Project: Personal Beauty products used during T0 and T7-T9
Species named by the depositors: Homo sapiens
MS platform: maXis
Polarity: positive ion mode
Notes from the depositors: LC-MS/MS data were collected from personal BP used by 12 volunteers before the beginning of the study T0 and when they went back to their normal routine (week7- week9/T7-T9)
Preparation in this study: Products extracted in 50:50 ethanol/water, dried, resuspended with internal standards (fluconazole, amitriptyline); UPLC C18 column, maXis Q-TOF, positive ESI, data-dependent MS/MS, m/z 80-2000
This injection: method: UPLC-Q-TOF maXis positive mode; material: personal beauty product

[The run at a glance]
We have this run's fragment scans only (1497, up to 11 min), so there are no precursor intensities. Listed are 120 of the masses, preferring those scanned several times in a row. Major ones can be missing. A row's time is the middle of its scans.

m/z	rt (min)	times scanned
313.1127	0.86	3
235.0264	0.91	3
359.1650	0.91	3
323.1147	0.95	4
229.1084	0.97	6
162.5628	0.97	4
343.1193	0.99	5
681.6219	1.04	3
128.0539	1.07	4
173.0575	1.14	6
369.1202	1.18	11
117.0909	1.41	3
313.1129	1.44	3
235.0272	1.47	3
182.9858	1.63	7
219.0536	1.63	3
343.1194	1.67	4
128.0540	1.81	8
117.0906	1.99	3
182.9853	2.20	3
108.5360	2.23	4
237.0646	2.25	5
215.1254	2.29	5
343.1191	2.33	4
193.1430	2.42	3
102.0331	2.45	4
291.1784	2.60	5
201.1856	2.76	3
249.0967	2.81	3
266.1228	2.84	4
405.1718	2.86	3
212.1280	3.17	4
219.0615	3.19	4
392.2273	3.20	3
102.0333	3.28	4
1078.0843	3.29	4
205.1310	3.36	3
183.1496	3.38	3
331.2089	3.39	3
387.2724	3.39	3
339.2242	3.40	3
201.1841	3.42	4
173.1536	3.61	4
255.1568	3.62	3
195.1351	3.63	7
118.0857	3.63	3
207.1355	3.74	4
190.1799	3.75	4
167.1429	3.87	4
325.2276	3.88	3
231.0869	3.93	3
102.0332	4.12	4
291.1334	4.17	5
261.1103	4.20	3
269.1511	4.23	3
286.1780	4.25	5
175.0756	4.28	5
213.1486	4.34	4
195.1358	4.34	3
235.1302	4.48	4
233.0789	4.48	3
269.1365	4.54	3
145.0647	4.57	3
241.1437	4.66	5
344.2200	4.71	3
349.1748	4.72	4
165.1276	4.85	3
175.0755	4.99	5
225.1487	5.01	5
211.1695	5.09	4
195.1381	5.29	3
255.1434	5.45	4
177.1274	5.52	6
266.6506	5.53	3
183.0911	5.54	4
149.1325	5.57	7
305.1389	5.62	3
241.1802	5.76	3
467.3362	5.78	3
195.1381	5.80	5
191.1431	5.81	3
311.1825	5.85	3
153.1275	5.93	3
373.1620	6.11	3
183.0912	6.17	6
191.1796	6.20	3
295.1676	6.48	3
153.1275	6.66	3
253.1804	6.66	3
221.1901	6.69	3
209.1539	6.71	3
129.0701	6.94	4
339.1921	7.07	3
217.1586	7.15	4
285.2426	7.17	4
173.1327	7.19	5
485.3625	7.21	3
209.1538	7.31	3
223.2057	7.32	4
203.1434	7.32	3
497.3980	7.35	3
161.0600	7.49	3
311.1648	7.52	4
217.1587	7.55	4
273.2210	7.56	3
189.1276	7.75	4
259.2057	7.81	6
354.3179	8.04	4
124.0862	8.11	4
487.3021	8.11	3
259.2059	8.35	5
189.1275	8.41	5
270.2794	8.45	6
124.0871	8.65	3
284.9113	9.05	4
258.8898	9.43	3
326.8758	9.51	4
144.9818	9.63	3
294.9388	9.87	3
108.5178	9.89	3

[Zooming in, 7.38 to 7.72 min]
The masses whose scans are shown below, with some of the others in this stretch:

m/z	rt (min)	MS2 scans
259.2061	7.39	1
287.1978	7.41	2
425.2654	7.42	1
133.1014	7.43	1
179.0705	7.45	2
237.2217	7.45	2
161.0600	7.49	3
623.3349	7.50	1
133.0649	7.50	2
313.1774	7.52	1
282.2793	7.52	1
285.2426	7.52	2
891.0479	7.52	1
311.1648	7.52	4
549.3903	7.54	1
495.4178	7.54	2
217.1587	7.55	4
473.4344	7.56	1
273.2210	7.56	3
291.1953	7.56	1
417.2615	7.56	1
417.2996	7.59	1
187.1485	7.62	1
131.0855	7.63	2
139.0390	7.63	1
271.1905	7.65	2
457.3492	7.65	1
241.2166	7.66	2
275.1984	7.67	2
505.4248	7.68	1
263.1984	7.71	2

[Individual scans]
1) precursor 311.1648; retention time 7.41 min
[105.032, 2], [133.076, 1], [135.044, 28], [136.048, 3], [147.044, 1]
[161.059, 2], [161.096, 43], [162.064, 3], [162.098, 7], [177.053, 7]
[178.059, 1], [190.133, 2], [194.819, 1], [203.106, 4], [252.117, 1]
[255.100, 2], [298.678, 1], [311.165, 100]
[M+H]+ of C20H22O3, probably Avobenzone, COc1ccc(C(=O)CC(=O)c2ccc(C(C)(C)C)cc2)cc1. Estimated probability 0.77. Likely class: Linear 1,3-diarylpropanoids.
Candidates for C20H22O3 [M+H]+, with the chance of each:
Avobenzone, COc1ccc(C(=O)CC(=O)c2ccc(C(C)(C)C)cc2)cc1 0.77
other 0.23
Peak formulas, by exact mass:
135.044 C8H7O2+ methylenedioxybenzyl or methoxybenzoyl
161.059 C10H9O2+
161.096 C11H13O+ (*C(=O)c1ccc(C(C)(C)C)cc1)
177.053 C10H9O3+ (*C(=O)CC(=O)c1ccc(OC)cc1)
203.106 C13H15O2+ (*C(=O)CC(=O)c1ccc(C(C)(C)C)cc1)
255.100 C16H15O3+ (*c1ccc(C(=O)CC(=O)c2ccc(OC)cc2)cc1)
311.165 C20H23O3+ precursor

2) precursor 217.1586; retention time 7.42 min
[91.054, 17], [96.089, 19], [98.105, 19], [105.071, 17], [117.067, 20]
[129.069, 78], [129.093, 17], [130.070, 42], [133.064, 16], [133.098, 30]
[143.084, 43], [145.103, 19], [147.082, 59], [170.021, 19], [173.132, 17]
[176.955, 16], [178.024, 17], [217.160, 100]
Composition C15H21O+; not identified further. Some main peaks are unassigned, so the spectrum may be mixed.

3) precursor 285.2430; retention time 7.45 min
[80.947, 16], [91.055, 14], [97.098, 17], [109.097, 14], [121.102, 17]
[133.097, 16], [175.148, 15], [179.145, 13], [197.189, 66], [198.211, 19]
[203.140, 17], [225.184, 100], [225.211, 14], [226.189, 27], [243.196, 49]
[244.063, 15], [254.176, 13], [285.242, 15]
Tentative composition C17H33O3+.

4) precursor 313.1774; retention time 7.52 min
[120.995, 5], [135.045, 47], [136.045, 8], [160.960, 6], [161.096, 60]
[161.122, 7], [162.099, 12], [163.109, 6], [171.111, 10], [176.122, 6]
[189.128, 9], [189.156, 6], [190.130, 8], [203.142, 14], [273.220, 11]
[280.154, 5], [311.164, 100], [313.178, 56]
Composition C18H26NaO3+; not identified further. Another ion of the same compound would help confirm this.

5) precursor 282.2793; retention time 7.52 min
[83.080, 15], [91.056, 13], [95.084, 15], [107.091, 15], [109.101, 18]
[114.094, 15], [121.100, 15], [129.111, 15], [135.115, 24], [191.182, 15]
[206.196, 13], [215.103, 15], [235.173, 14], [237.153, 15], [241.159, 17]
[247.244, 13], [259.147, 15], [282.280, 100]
Tentative composition C18H36NO+. Some main peaks are unassigned, so the spectrum may be mixed.

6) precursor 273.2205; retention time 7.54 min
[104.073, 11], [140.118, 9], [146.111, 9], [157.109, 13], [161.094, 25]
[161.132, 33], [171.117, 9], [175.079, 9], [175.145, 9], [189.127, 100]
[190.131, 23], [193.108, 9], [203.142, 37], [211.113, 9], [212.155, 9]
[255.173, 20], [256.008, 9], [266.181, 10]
Tentative composition C19H29O+. Estimated probability 0.86.
Candidates for C19H28O [M+H]+, with the chance of each:
CC(=O)c1cc2c(cc1C)C(C)(C)C(C)C(C)C2(C)C 0.13
CCc1cc2c(cc1C(C)=O)C(C)(C)CC(C)C2(C)C 0.07
CC(=O)c1c(C)cc2c(c1C)C(C)(C)C(C)C(C)(C)C2 0.06
CCC1(C)CCC(C)(CC)c2cc(C(C)=O)c(C)cc21 0.05
other 0.69
Peak formulas, by exact mass:
161.132 C12H17+
171.117 C13H15+
189.127 C13H17O+
203.142 C14H19O+

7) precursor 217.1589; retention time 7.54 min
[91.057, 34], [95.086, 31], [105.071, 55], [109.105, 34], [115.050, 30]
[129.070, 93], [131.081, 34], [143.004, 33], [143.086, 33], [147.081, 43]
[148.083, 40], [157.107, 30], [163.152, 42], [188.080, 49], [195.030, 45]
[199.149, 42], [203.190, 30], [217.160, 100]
Composition C15H21O+; not identified further. Some main peaks are unassigned, so the spectrum may be mixed.

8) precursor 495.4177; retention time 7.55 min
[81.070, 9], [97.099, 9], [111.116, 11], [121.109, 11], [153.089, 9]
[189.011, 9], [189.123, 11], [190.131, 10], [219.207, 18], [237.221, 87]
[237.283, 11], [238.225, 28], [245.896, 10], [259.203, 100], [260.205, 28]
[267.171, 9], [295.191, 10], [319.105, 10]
Composition C32H56NaO2+; not identified further. A better scan would help confirm this. Estimated probability 0.96.
Peak formulas, by exact mass:
81.070 C6H9+
111.116 C8H15+
153.089 C7H14NaO2+
267.171 C17H24NaO+

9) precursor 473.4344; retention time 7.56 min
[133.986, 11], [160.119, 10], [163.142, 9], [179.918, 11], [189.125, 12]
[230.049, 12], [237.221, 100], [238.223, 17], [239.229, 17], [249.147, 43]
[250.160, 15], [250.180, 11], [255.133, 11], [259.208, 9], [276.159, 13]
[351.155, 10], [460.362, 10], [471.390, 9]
Composition C32H57O2+; not identified further. Another ion of the same compound would help confirm this. Some main peaks are unassigned, so the spectrum may be mixed.

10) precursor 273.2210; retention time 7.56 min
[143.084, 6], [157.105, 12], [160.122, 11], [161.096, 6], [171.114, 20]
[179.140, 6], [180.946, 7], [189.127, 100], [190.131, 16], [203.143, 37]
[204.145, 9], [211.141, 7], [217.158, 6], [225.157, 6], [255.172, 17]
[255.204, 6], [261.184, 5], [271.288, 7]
Likely formula C19H28O ([M+H]+, ion C19H29O+). Estimated probability 0.78.
Peak formulas, by exact mass:
143.084 C11H11+
161.096 C11H13O+
189.127 C13H17O+
203.143 C14H19O+
217.158 C15H21O+

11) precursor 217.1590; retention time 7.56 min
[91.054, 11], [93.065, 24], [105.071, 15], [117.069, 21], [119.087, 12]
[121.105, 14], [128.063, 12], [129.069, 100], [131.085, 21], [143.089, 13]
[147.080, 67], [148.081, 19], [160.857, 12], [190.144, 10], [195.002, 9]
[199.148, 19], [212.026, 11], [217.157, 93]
[M+H]+ of C15H20O, probably alpha-hexylcinnamaldehyde, CCCCCCC(C=O)=Cc1ccccc1. Estimated probability 0.72. Likely class: Cinnamaldehydes.
Candidates for C15H20O [M+H]+, with the chance of each:
alpha-hexylcinnamaldehyde, CCCCCCC(C=O)=Cc1ccccc1 0.72
other 0.28
Peak formulas, by exact mass:
91.054 C7H7+ benzyl/tropylium
105.071 C8H9+
117.069 C9H9+
129.069 C10H9+
131.085 C10H11+
147.080 C10H11O+ (*CC(C=O)=Cc1ccccc1)
199.148 C15H19+
217.157 C15H21O+ precursor

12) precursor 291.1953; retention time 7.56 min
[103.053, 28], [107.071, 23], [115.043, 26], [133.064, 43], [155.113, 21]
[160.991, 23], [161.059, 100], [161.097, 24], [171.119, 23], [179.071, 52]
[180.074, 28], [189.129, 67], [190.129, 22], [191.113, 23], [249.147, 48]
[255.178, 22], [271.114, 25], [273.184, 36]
Composition C18H27O3+; not identified further. Estimated probability 0.99. Likely class: Cinnamic acids and derivatives.
Candidates for C18H26O3 [M+H]+, with the chance of each:
Octinoxate, CCCCC(CC)COC(=O)C=Cc1ccc(OC)cc1 0.32
octyl 3-(4-methoxyphenyl)prop-2-enoate, CCCCCCCCOC(=O)C=Cc1ccc(OC)cc1 0.06
octan-3-yl 3-(4-methoxyphenyl)prop-2-enoate, CCCCCC(CC)OC(=O)C=Cc1ccc(OC)cc1 0.05
other 0.57
Peak formulas, by exact mass:
103.053 C8H7+
107.071 C4H11O3+
133.064 C9H9O+
161.059 C10H9O2+
161.097 C11H13O+
179.071 C10H11O3+
189.129 C13H17O+
249.147 C15H21O3+
273.184 C18H25O2+

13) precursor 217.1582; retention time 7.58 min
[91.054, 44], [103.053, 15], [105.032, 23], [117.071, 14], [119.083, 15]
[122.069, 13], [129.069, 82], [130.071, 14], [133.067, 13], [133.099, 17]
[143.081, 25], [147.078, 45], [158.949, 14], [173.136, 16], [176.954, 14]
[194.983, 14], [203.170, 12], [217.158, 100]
Tentative composition C15H21O+. Some main peaks are unassigned, so the spectrum may be mixed.

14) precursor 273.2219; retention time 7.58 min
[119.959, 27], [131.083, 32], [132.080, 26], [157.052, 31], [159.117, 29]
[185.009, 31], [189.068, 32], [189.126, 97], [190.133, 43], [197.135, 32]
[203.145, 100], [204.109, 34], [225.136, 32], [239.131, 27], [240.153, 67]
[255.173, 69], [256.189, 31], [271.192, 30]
Composition C19H29O+; not identified further. A better scan would help confirm this. Some main peaks are unassigned, so the spectrum may be mixed.

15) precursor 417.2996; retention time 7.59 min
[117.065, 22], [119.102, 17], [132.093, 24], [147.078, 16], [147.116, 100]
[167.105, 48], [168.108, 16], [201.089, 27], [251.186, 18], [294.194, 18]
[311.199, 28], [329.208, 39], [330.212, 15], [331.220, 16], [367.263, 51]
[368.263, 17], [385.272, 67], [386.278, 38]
Tentative composition C26H41O4+. Some main peaks are unassigned, so the spectrum may be mixed.

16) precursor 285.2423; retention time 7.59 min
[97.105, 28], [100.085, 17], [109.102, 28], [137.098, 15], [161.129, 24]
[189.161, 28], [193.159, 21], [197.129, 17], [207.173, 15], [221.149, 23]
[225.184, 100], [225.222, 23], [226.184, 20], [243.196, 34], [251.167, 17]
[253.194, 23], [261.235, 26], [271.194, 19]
Tentative composition C17H33O3+. Some main peaks are unassigned, so the spectrum may be mixed.

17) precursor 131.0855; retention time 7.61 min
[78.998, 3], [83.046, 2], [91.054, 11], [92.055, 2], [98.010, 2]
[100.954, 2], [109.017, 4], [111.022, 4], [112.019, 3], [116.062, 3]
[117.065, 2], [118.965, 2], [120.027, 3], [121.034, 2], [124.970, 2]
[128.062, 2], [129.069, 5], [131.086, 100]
Tentative composition C10H11+.

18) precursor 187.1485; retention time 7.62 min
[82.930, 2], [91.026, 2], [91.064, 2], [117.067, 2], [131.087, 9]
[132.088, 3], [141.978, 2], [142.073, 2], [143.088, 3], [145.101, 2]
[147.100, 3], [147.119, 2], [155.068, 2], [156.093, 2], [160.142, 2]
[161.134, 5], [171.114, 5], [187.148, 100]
Composition C14H19+; not identified further. A better scan would help confirm this.

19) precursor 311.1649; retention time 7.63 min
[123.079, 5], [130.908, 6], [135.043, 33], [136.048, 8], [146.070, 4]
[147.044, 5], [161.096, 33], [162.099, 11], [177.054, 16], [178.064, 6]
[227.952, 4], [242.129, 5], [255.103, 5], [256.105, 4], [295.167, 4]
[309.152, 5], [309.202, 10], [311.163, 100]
[M+H]+ of C20H22O3; probably Avobenzone, COc1ccc(C(=O)CC(=O)c2ccc(C(C)(C)C)cc2)cc1 or a near isomer. Estimated probability 0.84. Likely class: Linear 1,3-diarylpropanoids.
Candidates for C20H22O3 [M+H]+, with the chance of each:
Avobenzone, COc1ccc(C(=O)CC(=O)c2ccc(C(C)(C)C)cc2)cc1 0.32
1-(3-tert-butylphenyl)-3-(4-methoxyphenyl)propane-1,3-dione, COc1ccc(C(=O)CC(=O)c2cccc(C(C)(C)C)c2)cc1 0.08
other 0.60
Peak formulas, by exact mass:
123.079 C8H11O+
135.043 C8H7O2+
147.044 C9H7O2+
161.096 C11H13O+
177.054 C10H9O3+
255.103 C16H15O3+
311.163 C20H23O3+ precursor

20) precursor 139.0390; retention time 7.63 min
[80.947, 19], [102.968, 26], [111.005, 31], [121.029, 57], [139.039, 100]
Likely formula C7H6O3 ([M+H]+, ion C7H7O3+).

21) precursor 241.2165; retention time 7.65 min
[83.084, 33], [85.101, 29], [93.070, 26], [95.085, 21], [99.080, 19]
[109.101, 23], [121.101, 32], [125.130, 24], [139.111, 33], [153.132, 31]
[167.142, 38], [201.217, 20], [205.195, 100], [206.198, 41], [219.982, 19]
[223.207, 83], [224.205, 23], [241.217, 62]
Composition C15H29O2+; not identified further.

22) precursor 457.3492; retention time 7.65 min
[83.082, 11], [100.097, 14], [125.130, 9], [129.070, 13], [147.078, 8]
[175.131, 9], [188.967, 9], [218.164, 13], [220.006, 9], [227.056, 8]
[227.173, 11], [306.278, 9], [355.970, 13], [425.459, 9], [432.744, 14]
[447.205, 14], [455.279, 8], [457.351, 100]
Composition C24H50NaO6+; not identified further. Another ion of the same compound would help confirm this.

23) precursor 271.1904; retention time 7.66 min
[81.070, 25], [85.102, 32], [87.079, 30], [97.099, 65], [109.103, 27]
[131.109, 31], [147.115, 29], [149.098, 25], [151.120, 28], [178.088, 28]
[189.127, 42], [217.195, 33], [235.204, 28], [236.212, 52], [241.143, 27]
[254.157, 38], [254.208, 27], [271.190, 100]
Tentative composition C15H27O4+. This spectrum alone may not be enough to confirm it. Some main peaks are unassigned, so the spectrum may be mixed.

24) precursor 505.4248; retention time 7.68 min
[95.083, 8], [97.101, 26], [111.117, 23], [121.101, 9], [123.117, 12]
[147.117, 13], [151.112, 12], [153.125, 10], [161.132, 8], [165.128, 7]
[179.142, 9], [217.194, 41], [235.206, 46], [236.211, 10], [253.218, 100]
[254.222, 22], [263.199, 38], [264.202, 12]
Tentative composition C32H57O4+. Estimated probability 0.73.
Peak formulas, by exact mass:
97.101 C7H13+
111.117 C8H15+
121.101 C9H13+
123.117 C9H15+
147.117 C11H15+
151.112 C10H15O+
161.132 C12H17+
165.128 C11H17O+
179.142 C12H19O+
217.194 C16H25+
235.206 C16H27O+
253.218 C16H29O2+
263.199 C17H27O2+

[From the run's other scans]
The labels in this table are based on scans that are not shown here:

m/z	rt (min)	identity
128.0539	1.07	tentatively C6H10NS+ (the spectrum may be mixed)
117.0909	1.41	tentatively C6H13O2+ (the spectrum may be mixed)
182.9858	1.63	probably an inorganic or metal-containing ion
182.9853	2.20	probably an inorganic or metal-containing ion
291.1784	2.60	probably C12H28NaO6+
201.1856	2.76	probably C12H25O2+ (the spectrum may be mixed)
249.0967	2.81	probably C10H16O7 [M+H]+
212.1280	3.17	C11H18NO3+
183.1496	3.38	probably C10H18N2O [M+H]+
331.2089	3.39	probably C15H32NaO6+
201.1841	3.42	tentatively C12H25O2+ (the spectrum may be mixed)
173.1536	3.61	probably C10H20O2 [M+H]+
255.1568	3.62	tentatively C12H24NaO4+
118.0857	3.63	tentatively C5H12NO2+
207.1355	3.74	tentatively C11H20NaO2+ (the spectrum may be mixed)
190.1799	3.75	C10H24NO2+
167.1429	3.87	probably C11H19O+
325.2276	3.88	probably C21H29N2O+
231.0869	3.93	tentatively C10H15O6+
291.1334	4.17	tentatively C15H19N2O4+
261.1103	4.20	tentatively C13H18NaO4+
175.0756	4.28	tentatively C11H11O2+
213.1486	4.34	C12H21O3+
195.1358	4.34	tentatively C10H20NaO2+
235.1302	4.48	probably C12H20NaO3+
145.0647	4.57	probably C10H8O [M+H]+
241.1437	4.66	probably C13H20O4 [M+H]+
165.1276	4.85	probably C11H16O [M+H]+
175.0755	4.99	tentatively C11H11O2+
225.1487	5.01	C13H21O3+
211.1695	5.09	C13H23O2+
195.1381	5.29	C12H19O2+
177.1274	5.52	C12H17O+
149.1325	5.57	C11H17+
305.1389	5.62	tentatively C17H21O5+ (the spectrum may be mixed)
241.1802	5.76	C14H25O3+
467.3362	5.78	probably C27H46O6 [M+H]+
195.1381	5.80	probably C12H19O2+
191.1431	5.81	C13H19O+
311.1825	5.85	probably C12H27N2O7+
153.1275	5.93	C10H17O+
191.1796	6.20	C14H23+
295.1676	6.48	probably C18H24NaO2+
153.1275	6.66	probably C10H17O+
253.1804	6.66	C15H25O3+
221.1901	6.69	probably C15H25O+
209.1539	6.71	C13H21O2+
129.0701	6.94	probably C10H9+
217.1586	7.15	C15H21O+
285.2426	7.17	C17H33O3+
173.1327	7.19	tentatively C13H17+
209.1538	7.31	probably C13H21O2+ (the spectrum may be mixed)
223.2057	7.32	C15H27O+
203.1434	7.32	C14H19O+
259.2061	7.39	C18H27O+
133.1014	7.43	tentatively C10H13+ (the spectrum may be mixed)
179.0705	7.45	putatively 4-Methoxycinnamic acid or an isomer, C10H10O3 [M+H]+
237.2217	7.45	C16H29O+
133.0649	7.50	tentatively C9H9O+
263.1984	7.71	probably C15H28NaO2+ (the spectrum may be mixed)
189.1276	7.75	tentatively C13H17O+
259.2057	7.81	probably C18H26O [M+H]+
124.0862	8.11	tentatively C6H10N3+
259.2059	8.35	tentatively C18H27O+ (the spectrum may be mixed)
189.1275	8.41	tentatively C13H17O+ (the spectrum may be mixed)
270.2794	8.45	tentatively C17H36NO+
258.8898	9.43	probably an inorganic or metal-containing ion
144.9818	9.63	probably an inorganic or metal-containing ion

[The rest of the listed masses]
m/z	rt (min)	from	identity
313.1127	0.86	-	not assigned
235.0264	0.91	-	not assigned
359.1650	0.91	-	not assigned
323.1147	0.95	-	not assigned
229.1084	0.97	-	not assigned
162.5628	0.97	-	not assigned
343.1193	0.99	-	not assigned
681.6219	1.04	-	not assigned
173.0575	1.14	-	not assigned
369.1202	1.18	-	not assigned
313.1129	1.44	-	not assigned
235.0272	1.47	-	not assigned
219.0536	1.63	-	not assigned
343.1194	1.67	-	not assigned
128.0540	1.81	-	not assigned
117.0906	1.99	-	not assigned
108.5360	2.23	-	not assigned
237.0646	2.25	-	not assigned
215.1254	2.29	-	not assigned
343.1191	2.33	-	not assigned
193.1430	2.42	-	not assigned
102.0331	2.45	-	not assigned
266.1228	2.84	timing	probably [M+NH4]+ of the molecule that gives 249.0967 (C10H16O7)
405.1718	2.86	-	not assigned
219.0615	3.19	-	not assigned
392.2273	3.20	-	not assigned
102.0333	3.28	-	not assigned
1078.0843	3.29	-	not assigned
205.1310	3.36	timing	probably [M+Na]+ of the molecule that gives 183.1496 (C10H18N2O)
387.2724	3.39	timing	probably [2M+Na]+ of the molecule that gives 183.1496 (C10H18N2O)
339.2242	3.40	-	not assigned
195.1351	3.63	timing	probably [M+Na]+ of the molecule that gives 173.1536 (C10H20O2)
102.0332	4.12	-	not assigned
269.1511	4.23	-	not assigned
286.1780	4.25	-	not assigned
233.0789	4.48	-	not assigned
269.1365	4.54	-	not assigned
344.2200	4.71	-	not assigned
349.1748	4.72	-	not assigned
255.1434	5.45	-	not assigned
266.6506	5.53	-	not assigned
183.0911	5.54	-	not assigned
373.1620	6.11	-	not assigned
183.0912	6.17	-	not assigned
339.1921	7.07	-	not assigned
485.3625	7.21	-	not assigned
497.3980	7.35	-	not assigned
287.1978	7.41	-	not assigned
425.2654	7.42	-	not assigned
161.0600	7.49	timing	probably [M+H-H2O]+ of the molecule that gives 179.0705 (putatively 4-Methoxycinnamic acid or an isomer)
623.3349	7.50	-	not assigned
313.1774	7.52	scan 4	probably C18H26NaO3+
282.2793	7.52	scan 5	tentatively C18H36NO+ (the spectrum may be mixed)
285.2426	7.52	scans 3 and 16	tentatively C17H33O3+
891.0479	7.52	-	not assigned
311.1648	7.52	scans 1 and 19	likely Avobenzone, C20H22O3 [M+H]+
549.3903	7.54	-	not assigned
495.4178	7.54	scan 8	probably C32H56NaO2+
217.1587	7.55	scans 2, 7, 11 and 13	likely alpha-hexylcinnamaldehyde, C15H20O [M+H]+
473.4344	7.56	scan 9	probably C32H57O2+ (the spectrum may be mixed)
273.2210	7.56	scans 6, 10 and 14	probably C19H28O [M+H]+
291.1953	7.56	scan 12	C18H27O3+
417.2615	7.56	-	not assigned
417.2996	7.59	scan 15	tentatively C26H41O4+ (the spectrum may be mixed)
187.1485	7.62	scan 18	probably C14H19+
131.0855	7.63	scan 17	tentatively C10H11+
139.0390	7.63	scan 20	probably C7H6O3 [M+H]+
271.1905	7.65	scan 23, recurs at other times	tentatively C15H27O4+ (the spectrum may be mixed) (perhaps background, or a peak's tail)
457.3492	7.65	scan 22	probably C24H50NaO6+
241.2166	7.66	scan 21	probably C15H29O2+
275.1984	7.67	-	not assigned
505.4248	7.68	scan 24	tentatively C32H57O4+
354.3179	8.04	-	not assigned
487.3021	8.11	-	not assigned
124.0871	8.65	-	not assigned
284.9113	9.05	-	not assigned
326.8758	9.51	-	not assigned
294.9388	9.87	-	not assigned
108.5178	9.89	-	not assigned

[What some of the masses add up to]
- At 2.81 min, 2 masses probably come from one molecule, C10H16O7: 249.0967 [M+H]+ and 266.1228 [M+NH4]+.
- At 3.38 min, 3 masses probably come from one molecule, C10H18N2O: 183.1496 [M+H]+, 205.1310 [M+Na]+ and 387.2724 [2M+Na]+.
- At 3.61 min, 2 masses probably come from one molecule, C10H20O2: 173.1536 [M+H]+ and 195.1351 [M+Na]+.
- At 7.45 min, 2 masses probably come from one molecule, putatively 4-Methoxycinnamic acid or an isomer (C10H10O3): 179.0705 [M+H]+ and 161.0600 [M+H-H2O]+.